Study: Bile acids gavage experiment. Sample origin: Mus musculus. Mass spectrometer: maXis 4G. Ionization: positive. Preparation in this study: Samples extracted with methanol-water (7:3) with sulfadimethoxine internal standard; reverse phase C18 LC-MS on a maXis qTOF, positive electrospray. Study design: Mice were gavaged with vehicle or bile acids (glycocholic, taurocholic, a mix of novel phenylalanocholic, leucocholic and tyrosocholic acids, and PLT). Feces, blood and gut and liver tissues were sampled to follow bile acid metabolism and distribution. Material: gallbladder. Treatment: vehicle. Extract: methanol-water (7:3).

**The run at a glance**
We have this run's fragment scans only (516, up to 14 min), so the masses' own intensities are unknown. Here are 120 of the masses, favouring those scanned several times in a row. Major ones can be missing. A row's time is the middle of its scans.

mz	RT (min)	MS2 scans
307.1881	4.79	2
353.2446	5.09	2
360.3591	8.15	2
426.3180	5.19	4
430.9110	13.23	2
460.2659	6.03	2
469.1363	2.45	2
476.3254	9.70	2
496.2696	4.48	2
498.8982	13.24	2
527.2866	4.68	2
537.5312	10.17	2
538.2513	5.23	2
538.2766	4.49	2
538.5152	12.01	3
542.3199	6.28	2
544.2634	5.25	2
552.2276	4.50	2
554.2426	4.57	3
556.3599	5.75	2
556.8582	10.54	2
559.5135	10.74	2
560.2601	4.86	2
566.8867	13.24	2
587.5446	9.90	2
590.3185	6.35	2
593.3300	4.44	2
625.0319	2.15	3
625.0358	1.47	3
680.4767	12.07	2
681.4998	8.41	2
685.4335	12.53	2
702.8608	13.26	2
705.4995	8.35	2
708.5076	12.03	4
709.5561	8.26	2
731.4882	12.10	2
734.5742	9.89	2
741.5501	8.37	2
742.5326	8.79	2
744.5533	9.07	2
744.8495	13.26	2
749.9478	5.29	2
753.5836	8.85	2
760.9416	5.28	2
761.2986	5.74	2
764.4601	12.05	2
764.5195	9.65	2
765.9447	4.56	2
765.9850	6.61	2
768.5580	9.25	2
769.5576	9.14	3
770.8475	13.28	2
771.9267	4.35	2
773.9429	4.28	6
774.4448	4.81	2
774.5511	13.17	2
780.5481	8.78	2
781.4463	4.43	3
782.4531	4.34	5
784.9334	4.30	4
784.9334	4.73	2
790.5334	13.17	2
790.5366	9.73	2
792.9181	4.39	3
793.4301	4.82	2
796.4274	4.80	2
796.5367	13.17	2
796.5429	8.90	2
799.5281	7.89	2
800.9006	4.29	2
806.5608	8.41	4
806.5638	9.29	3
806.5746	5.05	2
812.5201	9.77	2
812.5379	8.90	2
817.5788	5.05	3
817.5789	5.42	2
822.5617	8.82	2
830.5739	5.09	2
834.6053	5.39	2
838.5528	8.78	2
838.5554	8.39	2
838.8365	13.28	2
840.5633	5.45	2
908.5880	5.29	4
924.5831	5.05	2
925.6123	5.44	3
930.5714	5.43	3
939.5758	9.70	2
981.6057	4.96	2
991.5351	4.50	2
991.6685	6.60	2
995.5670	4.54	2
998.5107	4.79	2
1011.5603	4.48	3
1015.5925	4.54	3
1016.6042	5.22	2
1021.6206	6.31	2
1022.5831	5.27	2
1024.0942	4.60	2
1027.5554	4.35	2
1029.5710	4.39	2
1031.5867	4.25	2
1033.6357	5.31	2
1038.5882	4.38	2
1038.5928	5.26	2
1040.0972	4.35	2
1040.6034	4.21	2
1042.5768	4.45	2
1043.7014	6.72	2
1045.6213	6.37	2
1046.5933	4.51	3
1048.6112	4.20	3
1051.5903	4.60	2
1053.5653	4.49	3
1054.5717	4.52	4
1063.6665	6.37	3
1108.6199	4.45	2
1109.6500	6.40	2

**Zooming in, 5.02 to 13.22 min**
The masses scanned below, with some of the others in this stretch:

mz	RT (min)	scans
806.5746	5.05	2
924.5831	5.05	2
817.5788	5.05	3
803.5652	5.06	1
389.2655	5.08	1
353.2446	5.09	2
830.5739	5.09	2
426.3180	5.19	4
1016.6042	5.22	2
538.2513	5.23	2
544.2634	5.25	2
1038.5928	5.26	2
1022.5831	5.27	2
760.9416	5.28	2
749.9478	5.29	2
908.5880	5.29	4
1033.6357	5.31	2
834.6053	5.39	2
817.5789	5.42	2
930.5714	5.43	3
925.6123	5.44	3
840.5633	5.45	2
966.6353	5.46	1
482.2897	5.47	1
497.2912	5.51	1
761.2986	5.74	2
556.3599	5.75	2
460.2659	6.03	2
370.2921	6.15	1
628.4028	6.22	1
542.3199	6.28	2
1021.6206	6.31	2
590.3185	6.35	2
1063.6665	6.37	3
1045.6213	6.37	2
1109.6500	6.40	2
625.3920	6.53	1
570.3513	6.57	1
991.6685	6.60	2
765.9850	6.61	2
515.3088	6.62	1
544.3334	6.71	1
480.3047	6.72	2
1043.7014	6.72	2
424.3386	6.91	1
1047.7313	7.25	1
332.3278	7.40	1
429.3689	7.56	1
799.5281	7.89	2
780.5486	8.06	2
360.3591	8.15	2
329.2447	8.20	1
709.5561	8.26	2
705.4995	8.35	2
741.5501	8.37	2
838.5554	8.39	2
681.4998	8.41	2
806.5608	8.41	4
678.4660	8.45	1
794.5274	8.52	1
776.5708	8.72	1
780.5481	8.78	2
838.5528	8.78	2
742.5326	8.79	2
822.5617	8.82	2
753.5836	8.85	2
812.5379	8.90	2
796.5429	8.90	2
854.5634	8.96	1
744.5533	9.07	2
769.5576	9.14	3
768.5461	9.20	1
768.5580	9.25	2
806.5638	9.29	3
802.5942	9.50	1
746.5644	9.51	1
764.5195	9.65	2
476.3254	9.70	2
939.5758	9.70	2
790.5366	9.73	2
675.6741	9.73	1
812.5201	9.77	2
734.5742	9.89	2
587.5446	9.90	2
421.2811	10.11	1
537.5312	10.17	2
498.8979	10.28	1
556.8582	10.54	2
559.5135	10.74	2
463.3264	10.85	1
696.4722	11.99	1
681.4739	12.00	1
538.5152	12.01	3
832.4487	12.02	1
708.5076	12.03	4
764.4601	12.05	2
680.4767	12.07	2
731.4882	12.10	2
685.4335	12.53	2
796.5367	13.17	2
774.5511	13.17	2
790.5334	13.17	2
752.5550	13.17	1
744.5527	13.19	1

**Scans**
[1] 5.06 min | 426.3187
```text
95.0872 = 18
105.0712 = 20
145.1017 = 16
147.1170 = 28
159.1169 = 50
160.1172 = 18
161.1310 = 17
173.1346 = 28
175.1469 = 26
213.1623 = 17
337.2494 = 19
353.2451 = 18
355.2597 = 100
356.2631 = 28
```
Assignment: C24H44NO5+; most likely C24H40O5 as [M+NH4]+. No structure assigned.

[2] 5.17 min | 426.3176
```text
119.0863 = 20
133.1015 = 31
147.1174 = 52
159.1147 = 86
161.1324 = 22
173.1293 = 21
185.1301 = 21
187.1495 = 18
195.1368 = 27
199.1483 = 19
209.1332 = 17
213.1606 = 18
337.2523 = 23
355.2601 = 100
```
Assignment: The ion is C24H44NO5+. This scan alone may not settle the call.

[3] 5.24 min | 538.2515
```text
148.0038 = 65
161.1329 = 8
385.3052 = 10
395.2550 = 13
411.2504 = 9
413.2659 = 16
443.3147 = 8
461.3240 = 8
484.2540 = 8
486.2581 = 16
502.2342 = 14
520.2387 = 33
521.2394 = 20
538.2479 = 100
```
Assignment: Precursor loses 2 H2O to 502.2342. Fragments with one fitting formula: 161.1329 C12H17+. No formula scored well. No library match.

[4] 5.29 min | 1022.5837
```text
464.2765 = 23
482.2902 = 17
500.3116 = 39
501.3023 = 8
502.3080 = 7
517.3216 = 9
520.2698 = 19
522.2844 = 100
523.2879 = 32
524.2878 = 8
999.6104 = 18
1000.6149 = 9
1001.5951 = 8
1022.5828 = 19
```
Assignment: Ion formula probably C52H90N2NaO12S2+. The selected precursor is its M+1 isotope peak.

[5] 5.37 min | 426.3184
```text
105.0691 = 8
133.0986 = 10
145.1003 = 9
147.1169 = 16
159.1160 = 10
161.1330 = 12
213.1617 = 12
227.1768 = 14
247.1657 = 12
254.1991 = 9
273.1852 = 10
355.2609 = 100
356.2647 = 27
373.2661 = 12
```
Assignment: C24H44NO5+; most likely C24H40O5 as [M+NH4]+. No structure assigned. This scan alone may not settle the call. Estimated probability 0.75.
Annotated peaks:
m/z 105.0691 C8H9+
m/z 145.1003 C11H13+
m/z 147.1169 C11H15+
m/z 159.1160 C12H15+
m/z 161.1330 C12H17+
m/z 355.2609 C24H35O2+
Chance of each structure for C24H40O5 [M+NH4]+:
6a,12a-Dihydroxylithocholic acid, CC(CCC(=O)O)C1CCC2C3CC(O)C4CC(O)CCC4(C)C3CC(O)C12C (0.12)
cholic acid, CC(CCC(=O)O)C1CCC2C3C(O)CC4CC(O)CCC4(C)C3CC(O)C12C (0.08)
1beta,3alpha,7alpha-Trihydroxy-5beta-cholan-24-oic Acid, CC(CCC(=O)O)C1CCC2C3C(O)CC4CC(O)CC(O)C4(C)C3CCC12C (0.04)
avicholic acid, CC(CCC(=O)O)C1C(O)CC2C3C(O)CC4CC(O)CCC4(C)C3CCC21C (0.04)
CC(CCC(=O)O)C1CCC2C3C(O)CC4CC(O)CCC4(C)C3C(O)CC12C (0.03)
other (0.69)

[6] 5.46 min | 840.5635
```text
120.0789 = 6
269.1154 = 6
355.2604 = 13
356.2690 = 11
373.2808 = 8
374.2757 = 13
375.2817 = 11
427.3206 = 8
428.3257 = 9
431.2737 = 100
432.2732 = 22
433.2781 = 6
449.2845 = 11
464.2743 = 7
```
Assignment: Ion formula probably C48H80NaO10+. The selected precursor is its M+1 isotope peak. Estimated probability 0.66.

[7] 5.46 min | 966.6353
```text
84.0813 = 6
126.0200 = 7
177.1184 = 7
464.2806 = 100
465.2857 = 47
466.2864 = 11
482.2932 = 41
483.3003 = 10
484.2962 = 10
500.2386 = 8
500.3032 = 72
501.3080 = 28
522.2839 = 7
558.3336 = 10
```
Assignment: Fragments with one fitting formula: 84.0813 C5H10N+. No formula scored well. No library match.

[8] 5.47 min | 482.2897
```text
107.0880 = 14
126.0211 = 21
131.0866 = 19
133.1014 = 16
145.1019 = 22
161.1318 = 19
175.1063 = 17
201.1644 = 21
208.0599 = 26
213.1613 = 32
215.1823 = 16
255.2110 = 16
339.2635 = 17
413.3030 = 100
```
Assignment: Fragments with one fitting formula: 161.1318 C12H17+, 133.1014 C10H13+. No formula scored well. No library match.

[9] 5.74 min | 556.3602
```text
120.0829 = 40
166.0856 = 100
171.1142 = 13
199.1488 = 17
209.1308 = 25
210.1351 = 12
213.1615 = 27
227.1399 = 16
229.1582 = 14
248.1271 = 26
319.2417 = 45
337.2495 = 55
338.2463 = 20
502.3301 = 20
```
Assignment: Likely Phe-CA, CC(CCC(=O)NC(Cc1ccccc1)C(=O)O)C1CCC2C3C(O)CC4CC(O)CCC4(C)C3CC(O)C12C (C33H49NO6, [M+H]+). Estimated probability 0.78.
Annotated peaks:
m/z 166.0856 C9H12NO2+ from *NC(Cc1ccccc1)C(=O)O
m/z 199.1488 C15H19+
m/z 209.1308 C16H17+
m/z 229.1582 C16H21O+
m/z 248.1271 C14H18NO3+ from *C(C)CCC(=O)NC(Cc1ccccc1)C(=O)O
m/z 319.2417 C24H31+
m/z 338.2463 C23H32NO+
m/z 502.3301 C33H44NO3+ (3 H2O lost)
Chance of each structure for C33H49NO6 [M+H]+:
Phe-CA, CC(CCC(=O)NC(Cc1ccccc1)C(=O)O)C1CCC2C3C(O)CC4CC(O)CCC4(C)C3CC(O)C12C (0.78)
other (0.22)

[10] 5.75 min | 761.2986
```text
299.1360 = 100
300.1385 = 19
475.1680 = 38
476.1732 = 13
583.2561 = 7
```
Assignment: Tentatively Bilirubin glucuronide, C=CC1=C(C)C(=Cc2[nH]c(Cc3[nH]c(C=C4NC(=O)C(C)=C4C=C)c(C)c3CCC(=O)O)c(CCC(=O)OC3OC(C(=O)O)C(O)C(O)C3O)c2C)NC1=O or a related isomer (C39H44N4O12, [M+H]+). Estimated probability 0.53. Likely class: Tetrapyrroles and derivatives.
Chance of each structure for C39H44N4O12 [M+H]+:
Bilirubin glucuronide, C=CC1=C(C)C(=Cc2[nH]c(Cc3[nH]c(C=C4NC(=O)C(C)=C4C=C)c(C)c3CCC(=O)O)c(CCC(=O)OC3OC(C(=O)O)C(O)C(O)C3O)c2C)NC1=O (0.23)
mono(glucosyluronic acid)bilirubin, C=CC1=C(C)C(=Cc2[nH]c(Cc3[nH]c(C=C4NC(=O)C(C)=C4C=C)c(C)c3CCC(=O)OC3OC(C(=O)O)C(O)C(O)C3O)c(CCC(=O)O)c2C)NC1=O (0.21)
C=CC1=C(C)C(=Cc2[nH]c(Cc3[nH]c(C=C4NC(=O)C(C)=C4C=C)c(C)c3CCC(=O)O)c(CCC(=O)OC3C(O)C(O)OC(C(=O)O)C3O)c2C)NC1=O (0.03)
C=CC1=C(C)C(=Cc2[nH]c(Cc3[nH]c(C=C4NC(=O)C(C)=C4C=C)c(C)c3CCC(=O)O)c(CCC(=O)OC3C(O)OC(C(=O)O)C(O)C3O)c2C)NC1=O (0.03)
other (0.50)

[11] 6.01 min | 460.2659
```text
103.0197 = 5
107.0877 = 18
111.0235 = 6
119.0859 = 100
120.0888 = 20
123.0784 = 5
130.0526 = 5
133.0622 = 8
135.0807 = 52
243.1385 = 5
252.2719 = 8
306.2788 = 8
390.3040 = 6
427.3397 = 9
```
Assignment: Fragments with one fitting formula: 135.0807 C9H11O+, 119.0859 C9H11+. No formula scored well. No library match.

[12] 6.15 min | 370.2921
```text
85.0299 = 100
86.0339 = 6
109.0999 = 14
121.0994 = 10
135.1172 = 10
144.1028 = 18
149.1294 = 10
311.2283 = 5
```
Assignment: Ion formula probably C21H40NO4+. The call may need more than this one scan. Much of the strong signal is not assigned to this ion.

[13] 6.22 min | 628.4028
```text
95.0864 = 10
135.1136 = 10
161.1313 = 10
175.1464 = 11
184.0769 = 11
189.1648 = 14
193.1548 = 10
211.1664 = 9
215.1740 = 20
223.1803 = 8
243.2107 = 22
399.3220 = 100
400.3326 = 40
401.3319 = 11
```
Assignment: Ion formula probably C33H58NO10+. Another ion of the same compound would help confirm this.

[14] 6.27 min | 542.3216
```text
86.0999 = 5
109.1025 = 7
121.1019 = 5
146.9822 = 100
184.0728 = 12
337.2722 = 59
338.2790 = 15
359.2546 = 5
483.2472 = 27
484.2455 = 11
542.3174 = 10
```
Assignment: C26H50NNaO7P+; most likely C26H50NO7P as [M+Na]+. No structure assigned. Estimated probability 0.97. Likely class: Glycerophospholipids.
Annotated peaks:
m/z 146.9822 C2H5NaO4P+
m/z 359.2546 C21H36NaO3+
m/z 483.2472 C23H41NaO7P+ (C3H9N lost)
m/z 542.3174 C26H50NNaO7P+ precursor

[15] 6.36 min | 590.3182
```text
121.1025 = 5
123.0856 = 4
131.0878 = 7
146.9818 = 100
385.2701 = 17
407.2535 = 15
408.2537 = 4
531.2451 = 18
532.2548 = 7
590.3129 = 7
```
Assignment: A weak lead: LPC 22:6, C30H50NO7P, [M+Na]+. Estimated probability 0.63.
Annotated peaks:
m/z 146.9818 C2H5NaO4P+
m/z 531.2451 C27H41NaO7P+ (C3H9N lost)

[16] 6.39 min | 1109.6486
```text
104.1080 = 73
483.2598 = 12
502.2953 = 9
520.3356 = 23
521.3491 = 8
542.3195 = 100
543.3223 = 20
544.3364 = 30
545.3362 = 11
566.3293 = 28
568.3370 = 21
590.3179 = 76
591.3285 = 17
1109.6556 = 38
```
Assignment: The ion is C56H100N2NaO14P2+. Another ion of the same compound would help confirm this. Much of the strong signal is not assigned to this ion.

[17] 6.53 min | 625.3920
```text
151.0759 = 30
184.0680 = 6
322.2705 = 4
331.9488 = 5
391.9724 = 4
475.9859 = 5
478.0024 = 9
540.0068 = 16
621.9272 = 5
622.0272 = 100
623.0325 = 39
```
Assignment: Ion formula probably C34H57O10+. Much of the strong signal is not assigned to this ion.

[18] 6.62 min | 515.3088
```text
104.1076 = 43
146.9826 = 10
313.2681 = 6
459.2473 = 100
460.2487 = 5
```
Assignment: Precursor loses C4H8 to 459.2473. Fragments with one fitting formula: 104.1076 C5H14NO+. Possible markers: 104.1076 (choline). No formula scored well. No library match.

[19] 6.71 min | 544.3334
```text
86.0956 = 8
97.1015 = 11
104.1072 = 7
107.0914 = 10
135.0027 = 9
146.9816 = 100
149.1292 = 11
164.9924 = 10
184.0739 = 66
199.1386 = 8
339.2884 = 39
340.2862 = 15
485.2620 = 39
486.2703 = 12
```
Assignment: Probably LPC 18:1, C26H52NO7P, as [M+Na]+. Estimated probability 0.76.
Annotated peaks:
m/z 86.0956 C5H12N+
m/z 97.1015 C7H13+
m/z 104.1072 C5H14NO+
m/z 146.9816 C2H5NaO4P+
m/z 164.9924 C2H7NaO5P+
m/z 339.2884 C21H39O3+
m/z 485.2620 C23H43NaO7P+ (C3H9N lost)

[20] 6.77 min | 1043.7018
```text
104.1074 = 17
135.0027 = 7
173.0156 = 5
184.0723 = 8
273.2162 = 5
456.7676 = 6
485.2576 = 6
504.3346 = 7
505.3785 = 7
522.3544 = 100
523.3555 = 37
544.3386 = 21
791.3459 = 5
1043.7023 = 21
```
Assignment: Comes out with scan 19, and together they fit one molecule, C26H52NO7P, as [M+Na]+ there and [2M+H]+ here. That would make the ion C52H105N2O14P2+.

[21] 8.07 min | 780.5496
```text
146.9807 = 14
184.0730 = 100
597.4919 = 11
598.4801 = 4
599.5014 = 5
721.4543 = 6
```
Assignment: Ion formula probably C42H80NNaO8P+. Estimated probability 0.62. Likely class: Glycerophospholipids.
Annotated peaks:
m/z 146.9807 C2H5NaO4P+

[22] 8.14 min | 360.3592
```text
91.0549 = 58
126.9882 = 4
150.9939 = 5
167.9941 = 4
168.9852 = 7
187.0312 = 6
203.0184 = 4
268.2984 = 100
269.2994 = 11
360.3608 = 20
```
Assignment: Ranked ion formulas (unconfirmed): C25H46N+, score 0.59. If C25H46N+: fragment formulas: 268.2984 C18H38N+, 91.0549 C7H7+. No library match.

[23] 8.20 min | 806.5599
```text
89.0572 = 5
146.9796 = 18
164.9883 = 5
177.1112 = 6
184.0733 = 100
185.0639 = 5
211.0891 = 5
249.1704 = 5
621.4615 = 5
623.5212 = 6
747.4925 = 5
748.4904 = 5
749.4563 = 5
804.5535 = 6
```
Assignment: A weak lead: PC 38:6, C46H80NO8P, [M+H]+. This scan alone may not settle the call. Estimated probability 0.64.
Annotated peaks:
m/z 184.0733 C5H15NO4P+
m/z 249.1704 C12H25O5+
m/z 621.4615 C37H66O5P+
m/z 747.4925 C43H72O8P+ (C3H9N lost)
m/z 748.4904 C42H71NO8P+ (C4H10 lost)

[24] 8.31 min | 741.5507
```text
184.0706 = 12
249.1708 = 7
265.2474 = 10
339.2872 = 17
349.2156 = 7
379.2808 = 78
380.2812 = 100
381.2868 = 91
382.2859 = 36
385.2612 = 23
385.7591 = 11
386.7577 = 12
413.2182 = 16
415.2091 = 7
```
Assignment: Ranked ion formulas (unconfirmed): C41H78N2O7P+, score 0.13. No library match.

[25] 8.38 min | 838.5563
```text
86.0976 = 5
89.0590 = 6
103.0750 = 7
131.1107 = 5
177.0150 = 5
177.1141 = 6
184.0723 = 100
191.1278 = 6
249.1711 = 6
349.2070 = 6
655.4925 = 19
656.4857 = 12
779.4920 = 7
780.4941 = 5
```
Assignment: Ion formula probably C46H81NO10P+. Estimated probability 0.76.
Annotated peaks:
m/z 103.0750 C5H11O2+
m/z 177.0150 C2H10O7P+
m/z 184.0723 C5H15NO4P+
m/z 191.1278 C9H19O4+

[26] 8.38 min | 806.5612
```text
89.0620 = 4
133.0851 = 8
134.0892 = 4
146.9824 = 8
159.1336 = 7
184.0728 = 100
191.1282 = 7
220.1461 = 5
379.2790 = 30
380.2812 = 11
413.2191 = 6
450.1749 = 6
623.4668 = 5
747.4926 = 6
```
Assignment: Probably PC 38:6, C46H80NO8P, as [M+H]+. Estimated probability 0.79.
Annotated peaks:
m/z 184.0728 C5H15NO4P+
m/z 191.1282 C9H19O4+
m/z 747.4926 C43H72O8P+ (C3H9N lost)

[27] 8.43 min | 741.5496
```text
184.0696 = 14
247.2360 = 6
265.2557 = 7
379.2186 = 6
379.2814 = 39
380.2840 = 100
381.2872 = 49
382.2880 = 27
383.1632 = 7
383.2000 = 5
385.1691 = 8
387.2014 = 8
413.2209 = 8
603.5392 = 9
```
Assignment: Ranked ion formulas (unconfirmed): C41H78N2O7P+, score 0.34. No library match.

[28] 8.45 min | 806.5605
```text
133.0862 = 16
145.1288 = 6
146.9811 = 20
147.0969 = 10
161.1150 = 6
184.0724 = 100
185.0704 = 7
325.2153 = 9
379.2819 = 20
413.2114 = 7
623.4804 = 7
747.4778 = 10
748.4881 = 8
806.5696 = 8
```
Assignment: C46H81NO8P+; most likely C46H80NO8P as [M+H]+. No structure assigned. Estimated probability 0.76.
Annotated peaks:
m/z 184.0724 C5H15NO4P+
m/z 325.2153 C22H29O2+
m/z 379.2819 C23H39O4+
m/z 413.2114 C28H29O3+
m/z 748.4881 C42H71NO8P+ (C4H10 lost)
m/z 806.5696 C46H81NO8P+ precursor

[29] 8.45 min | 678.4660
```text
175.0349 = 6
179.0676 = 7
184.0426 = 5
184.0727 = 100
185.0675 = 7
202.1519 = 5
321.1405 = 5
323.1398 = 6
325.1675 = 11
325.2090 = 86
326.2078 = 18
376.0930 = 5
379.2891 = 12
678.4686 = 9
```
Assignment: Ion formula probably C35H69NO9P+. Estimated probability 0.56.
Annotated peaks:
m/z 184.0727 C5H15NO4P+
m/z 323.1398 C17H24O4P+
m/z 325.1675 C20H23NO3+•
m/z 326.2078 C14H33NO5P+
m/z 678.4686 C35H69NO9P+ precursor

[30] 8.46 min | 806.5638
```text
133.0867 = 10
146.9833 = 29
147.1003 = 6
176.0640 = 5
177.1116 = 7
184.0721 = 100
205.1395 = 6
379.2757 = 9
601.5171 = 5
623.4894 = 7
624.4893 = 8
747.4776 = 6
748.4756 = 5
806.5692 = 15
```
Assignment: Probably PC 38:6, C46H80NO8P, as [M+H]+. Estimated probability 0.76.
Annotated peaks:
m/z 146.9833 C4H4O4P+
m/z 147.1003 C7H15O3+
m/z 184.0721 C5H15NO4P+
m/z 601.5171 C39H69O4+
m/z 806.5692 C46H81NO8P+ precursor

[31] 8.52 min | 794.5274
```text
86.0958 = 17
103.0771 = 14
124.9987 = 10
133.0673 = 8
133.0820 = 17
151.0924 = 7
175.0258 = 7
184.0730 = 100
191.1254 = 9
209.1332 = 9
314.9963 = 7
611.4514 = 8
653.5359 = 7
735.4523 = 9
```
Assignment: C44H77NO9P+; most likely C44H76NO9P as [M+H]+. No structure assigned. Estimated probability 0.76.
Annotated peaks:
m/z 86.0958 C5H12N+
m/z 124.9987 C2H6O4P+
m/z 184.0730 C5H15NO4P+
m/z 209.1332 C16H17+

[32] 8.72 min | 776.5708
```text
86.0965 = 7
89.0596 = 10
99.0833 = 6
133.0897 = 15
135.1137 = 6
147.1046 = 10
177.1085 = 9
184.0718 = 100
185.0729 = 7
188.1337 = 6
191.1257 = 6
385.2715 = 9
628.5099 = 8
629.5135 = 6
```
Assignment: Fragments with one fitting formula: 89.0596 C4H9O2+, 86.0965 C5H12N+. No formula scored well. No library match.

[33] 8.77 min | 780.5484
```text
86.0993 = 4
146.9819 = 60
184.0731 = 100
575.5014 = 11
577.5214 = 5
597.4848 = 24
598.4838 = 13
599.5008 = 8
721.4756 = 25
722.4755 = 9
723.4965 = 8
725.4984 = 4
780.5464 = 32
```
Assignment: Ion formula probably C42H80NNaO8P+. Estimated probability 0.62.
Annotated peaks:
m/z 146.9819 C2H5NaO4P+
m/z 721.4756 C39H71NaO8P+ (C3H9N lost)
m/z 722.4755 C38H70NNaO8P+ (C4H10 lost)
m/z 780.5464 C42H80NNaO8P+ precursor

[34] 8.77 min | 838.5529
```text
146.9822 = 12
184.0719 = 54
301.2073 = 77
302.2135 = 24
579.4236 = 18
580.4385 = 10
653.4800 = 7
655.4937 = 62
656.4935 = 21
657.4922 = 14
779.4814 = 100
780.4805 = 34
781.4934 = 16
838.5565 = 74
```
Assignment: A weak lead: PC 36:3;O2, C44H82NO10P, [M+Na]+. Estimated probability 0.55.
Annotated peaks:
m/z 146.9822 C2H5NaO4P+
m/z 653.4800 C41H65O6+
m/z 779.4814 C41H73NaO10P+ (C3H9N lost)
m/z 780.4805 C40H72NNaO10P+ (C4H10 lost)
m/z 781.4934 C41H75NaO10P+ (C3H7N lost)
m/z 838.5565 C44H82NNaO10P+ precursor

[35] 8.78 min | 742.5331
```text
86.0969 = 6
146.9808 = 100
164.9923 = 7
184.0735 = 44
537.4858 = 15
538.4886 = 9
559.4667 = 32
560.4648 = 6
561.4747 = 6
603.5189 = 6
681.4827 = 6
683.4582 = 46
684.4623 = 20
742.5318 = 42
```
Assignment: Probably PC 31:0, C39H78NO8P, as [M+Na]+. Estimated probability 0.77.
Annotated peaks:
m/z 86.0969 C5H12N+
m/z 146.9808 C2H5NaO4P+
m/z 164.9923 C2H7NaO5P+
m/z 559.4667 C34H64NaO4+
m/z 560.4648 C33H63NNaO4+
m/z 681.4827 C37H71NaO7P+ (C2H7NO lost)
m/z 683.4582 C36H69NaO8P+ (C3H9N lost)
m/z 742.5318 C39H78NNaO8P+ precursor

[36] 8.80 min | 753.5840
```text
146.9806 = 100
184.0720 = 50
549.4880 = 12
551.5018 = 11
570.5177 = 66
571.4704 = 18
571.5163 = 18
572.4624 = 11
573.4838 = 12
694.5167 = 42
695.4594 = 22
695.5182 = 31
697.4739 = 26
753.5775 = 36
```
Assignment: A weak lead: SM 36:1;O2, C41H83N2O6P, [M+Na]+. Estimated probability 0.66.
Annotated peaks:
m/z 694.5167 C38H74NNaO6P+ (C3H9N lost)
m/z 753.5775 C41H83N2NaO6P+ precursor

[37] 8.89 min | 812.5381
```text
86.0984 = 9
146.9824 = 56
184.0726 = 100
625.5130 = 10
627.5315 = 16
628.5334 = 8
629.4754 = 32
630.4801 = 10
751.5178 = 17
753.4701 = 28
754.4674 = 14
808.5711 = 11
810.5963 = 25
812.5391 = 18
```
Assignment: A weak lead: PC 36:5;O2, C44H78NO10P, [M+H]+. This scan alone may not settle the call. Estimated probability 0.60.
Annotated peaks:
m/z 184.0726 C5H15NO4P+
m/z 627.5315 C41H71O4+
m/z 753.4701 C41H70O10P+ (C3H9N lost)
m/z 754.4674 C40H69NO10P+ (C4H10 lost)
m/z 812.5391 C44H79NO10P+ precursor

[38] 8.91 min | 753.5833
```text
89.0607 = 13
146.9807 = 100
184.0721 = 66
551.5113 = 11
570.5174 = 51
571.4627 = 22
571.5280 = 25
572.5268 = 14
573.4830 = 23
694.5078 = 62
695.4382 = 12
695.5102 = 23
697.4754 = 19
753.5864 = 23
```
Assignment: Ion formula probably C43H82N2O6P+.

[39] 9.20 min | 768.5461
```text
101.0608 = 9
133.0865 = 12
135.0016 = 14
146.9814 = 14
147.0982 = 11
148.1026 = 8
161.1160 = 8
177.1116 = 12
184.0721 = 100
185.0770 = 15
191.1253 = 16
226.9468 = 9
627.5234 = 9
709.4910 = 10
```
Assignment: Ion formula probably C43H79NO8P+. Estimated probability 0.76. Likely class: Glycerophospholipids.
Annotated peaks:
m/z 161.1160 C8H17O3+
m/z 184.0721 C5H15NO4P+

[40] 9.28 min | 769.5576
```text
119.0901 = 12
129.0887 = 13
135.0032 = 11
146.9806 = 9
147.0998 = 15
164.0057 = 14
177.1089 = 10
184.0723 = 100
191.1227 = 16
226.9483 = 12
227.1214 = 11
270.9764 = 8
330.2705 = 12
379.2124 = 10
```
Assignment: No formula scored well. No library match.

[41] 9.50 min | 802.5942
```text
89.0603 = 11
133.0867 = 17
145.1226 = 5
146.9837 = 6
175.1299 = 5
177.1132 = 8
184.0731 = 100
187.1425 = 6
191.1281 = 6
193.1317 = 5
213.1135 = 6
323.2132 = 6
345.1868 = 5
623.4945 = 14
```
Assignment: Fragments with one fitting formula: 145.1226 C8H17O2+, 89.0603 C4H9O2+. No formula scored well. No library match.

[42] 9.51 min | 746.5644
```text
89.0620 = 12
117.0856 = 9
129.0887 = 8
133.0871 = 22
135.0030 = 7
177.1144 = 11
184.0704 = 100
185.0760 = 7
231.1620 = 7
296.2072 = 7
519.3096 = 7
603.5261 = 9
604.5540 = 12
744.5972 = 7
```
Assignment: The ion is C41H81NO8P+.

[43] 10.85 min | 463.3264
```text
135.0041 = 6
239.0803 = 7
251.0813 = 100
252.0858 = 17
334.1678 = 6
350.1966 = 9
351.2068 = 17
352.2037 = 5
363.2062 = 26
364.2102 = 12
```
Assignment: C30H43N2O2+; most likely C30H42N2O2 as [M+H]+. No structure assigned. Estimated probability 0.88.
Annotated peaks:
m/z 239.0803 C14H11N2O2+
m/z 251.0813 C15H11N2O2+
m/z 351.2068 C22H27N2O2+
m/z 363.2062 C23H27N2O2+
Chance of each structure for C30H42N2O2 [M+H]+:
1,4-bis(2-ethylhexylamino)anthracene-9,10-dione, CCCCC(CC)CNc1ccc(NCC(CC)CCCC)c2c1C(=O)c1ccccc1C2=O (0.18)
1,4-bis(octylamino)anthracene-9,10-dione, CCCCCCCCNc1ccc(NCCCCCCCC)c2c1C(=O)c1ccccc1C2=O (0.15)
other (0.67)

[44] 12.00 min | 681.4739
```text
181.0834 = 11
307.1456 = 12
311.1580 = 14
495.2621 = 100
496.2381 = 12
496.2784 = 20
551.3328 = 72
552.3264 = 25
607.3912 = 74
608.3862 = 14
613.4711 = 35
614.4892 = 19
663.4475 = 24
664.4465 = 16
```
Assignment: Tentatively Tris(2,4-di-tert-butylphenyl)phosphate, CC(C)(C)c1ccc(OP(=O)(Oc2ccc(C(C)(C)C)cc2C(C)(C)C)Oc2ccc(C(C)(C)C)cc2C(C)(C)C)c(C(C)(C)C)c1 or a related isomer (C42H63O4P, [M+NH4]+). The selected precursor is its M+1 isotope peak. Estimated probability 0.50.

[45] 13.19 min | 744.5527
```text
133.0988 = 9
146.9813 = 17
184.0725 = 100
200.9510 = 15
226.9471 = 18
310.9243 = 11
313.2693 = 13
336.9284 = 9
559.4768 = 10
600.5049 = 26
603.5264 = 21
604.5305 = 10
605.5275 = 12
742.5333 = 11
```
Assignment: Ion formula probably C41H79NO8P+. This scan alone may not settle the call. Estimated probability 0.69.
Annotated peaks:
m/z 184.0725 C5H15NO4P+
m/z 605.5275 C35H74O5P+

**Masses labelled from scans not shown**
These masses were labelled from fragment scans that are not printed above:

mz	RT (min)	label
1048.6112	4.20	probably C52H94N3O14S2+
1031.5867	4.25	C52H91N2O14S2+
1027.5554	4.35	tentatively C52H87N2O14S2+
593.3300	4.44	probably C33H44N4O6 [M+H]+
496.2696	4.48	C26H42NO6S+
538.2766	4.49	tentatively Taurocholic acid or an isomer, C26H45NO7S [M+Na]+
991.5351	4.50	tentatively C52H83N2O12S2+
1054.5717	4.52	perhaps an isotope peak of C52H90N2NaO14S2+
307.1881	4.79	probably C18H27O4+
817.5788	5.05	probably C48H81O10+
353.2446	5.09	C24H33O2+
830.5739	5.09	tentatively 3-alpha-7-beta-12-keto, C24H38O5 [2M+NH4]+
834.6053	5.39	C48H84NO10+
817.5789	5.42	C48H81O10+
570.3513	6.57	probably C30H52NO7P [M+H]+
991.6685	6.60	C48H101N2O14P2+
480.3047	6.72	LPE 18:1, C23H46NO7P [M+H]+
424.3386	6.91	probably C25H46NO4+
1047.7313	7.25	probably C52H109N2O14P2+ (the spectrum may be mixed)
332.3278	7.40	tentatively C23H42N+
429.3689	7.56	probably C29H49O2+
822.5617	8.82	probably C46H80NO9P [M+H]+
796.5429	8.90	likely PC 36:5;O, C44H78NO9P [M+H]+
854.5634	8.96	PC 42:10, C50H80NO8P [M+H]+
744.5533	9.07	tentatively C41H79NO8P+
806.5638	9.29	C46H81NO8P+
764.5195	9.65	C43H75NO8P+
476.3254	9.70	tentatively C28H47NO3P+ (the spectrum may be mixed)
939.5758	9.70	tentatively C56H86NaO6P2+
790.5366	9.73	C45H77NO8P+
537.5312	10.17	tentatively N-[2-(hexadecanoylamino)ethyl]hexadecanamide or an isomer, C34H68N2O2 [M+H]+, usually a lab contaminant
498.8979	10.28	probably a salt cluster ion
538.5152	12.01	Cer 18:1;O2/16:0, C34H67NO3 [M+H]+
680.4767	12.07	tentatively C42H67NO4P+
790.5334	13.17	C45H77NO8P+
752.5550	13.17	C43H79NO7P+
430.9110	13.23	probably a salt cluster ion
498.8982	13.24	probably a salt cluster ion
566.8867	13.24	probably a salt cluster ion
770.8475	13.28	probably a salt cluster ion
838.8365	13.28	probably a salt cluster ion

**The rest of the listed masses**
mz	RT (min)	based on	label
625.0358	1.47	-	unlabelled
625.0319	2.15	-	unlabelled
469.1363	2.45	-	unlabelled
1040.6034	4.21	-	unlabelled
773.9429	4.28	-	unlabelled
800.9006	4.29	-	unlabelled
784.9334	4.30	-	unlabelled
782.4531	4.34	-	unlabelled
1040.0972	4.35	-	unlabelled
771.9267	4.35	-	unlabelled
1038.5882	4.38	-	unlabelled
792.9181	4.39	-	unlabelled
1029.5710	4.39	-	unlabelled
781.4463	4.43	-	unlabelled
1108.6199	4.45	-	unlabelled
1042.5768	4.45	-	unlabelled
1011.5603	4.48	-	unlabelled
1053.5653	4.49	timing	probably [2M+Na]+ of the molecule that gives 538.2766 (tentatively Taurocholic acid or an isomer)
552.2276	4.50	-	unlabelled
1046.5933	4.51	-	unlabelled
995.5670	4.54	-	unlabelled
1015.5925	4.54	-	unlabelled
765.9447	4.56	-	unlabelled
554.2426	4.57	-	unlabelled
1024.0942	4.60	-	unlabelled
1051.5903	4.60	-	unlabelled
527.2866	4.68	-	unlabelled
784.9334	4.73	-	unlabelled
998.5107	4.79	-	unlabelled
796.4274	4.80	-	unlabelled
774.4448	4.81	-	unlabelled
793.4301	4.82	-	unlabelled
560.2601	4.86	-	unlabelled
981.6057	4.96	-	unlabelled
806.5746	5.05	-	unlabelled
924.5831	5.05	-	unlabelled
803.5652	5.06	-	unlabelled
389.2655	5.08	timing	probably [M+H-H2O]+ of the molecule that gives 830.5739 (tentatively 3-alpha-7-beta-12-keto)
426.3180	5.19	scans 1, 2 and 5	probably C24H40O5 [M+NH4]+
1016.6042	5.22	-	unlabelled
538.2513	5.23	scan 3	unlabelled
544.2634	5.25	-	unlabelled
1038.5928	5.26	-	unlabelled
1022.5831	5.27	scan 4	perhaps an isotope peak of C52H90N2NaO12S2+
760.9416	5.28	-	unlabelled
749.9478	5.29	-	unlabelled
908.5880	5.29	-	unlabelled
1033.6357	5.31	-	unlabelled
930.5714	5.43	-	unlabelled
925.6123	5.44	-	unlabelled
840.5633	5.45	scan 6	perhaps an isotope peak of C48H80NaO10+
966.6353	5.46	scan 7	unlabelled
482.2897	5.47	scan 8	unlabelled
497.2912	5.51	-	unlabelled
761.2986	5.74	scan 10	tentatively Bilirubin glucuronide or an isomer, C39H44N4O12 [M+H]+
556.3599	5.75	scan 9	likely Phe-CA, C33H49NO6 [M+H]+
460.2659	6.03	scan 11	unlabelled
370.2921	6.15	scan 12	tentatively C21H40NO4+ (the spectrum may be mixed)
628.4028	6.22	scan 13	tentatively C33H58NO10+
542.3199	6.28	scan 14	probably C26H50NO7P [M+Na]+
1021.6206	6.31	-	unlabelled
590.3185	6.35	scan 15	tentatively LPC 22:6, C30H50NO7P [M+Na]+
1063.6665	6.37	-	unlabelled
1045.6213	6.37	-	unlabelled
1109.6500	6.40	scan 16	probably C56H100N2NaO14P2+ (the spectrum may be mixed)
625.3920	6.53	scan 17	tentatively C34H57O10+ (the spectrum may be mixed)
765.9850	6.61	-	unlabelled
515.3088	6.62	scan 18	unlabelled
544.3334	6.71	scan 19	likely LPC 18:1, C26H52NO7P [M+Na]+
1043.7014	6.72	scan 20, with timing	probably [2M+H]+ of the molecule that gives 544.3334 (likely LPC 18:1)
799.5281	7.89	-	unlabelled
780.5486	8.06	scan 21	tentatively C42H80NNaO8P+
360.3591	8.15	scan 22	unlabelled
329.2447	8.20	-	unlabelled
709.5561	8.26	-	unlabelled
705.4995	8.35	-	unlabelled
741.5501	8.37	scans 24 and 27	unlabelled
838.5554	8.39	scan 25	tentatively C46H81NO10P+
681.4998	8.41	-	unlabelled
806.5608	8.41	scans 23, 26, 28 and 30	likely PC 38:6, C46H80NO8P [M+H]+
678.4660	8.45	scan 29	tentatively C35H69NO9P+
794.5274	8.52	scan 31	probably C44H76NO9P [M+H]+
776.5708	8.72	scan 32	unlabelled
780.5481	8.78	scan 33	tentatively C42H80NNaO8P+
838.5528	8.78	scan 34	tentatively PC 36:3;O2, C44H82NO10P [M+Na]+
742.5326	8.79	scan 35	likely PC 31:0, C39H78NO8P [M+Na]+
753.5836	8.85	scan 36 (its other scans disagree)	tentatively SM 36:1;O2, C41H83N2O6P [M+Na]+
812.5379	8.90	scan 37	tentatively PC 36:5;O2, C44H78NO10P [M+H]+
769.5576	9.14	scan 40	unlabelled
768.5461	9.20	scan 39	tentatively C43H79NO8P+
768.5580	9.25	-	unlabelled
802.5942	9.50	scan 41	unlabelled
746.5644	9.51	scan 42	probably C41H81NO8P+
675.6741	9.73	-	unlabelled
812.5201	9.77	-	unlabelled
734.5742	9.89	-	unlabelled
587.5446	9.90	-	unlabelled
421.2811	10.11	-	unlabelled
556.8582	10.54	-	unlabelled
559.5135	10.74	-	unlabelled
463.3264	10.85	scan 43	probably C30H42N2O2 [M+H]+
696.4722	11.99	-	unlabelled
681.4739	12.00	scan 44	perhaps an isotope peak of C42H67NO4P+
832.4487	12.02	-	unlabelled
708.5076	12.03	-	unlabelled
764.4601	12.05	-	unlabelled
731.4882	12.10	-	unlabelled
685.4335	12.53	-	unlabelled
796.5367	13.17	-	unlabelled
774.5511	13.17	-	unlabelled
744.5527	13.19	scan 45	tentatively C41H79NO8P+
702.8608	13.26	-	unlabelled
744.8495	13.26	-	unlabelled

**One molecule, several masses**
- At 4.49 min, 2 masses probably come from one molecule, tentatively Taurocholic acid or an isomer (C26H45NO7S): 538.2766 [M+Na]+ and 1053.5653 [2M+Na]+.
- At 5.09 min, 2 masses probably come from one molecule, tentatively 3-alpha-7-beta-12-keto (C24H38O5): 830.5739 [2M+NH4]+ and 389.2655 [M+H-H2O]+.
- At 6.71 min, 2 masses probably come from one molecule, likely LPC 18:1 (C26H52NO7P): 544.3334 [M+Na]+ and 1043.7014 [2M+H]+.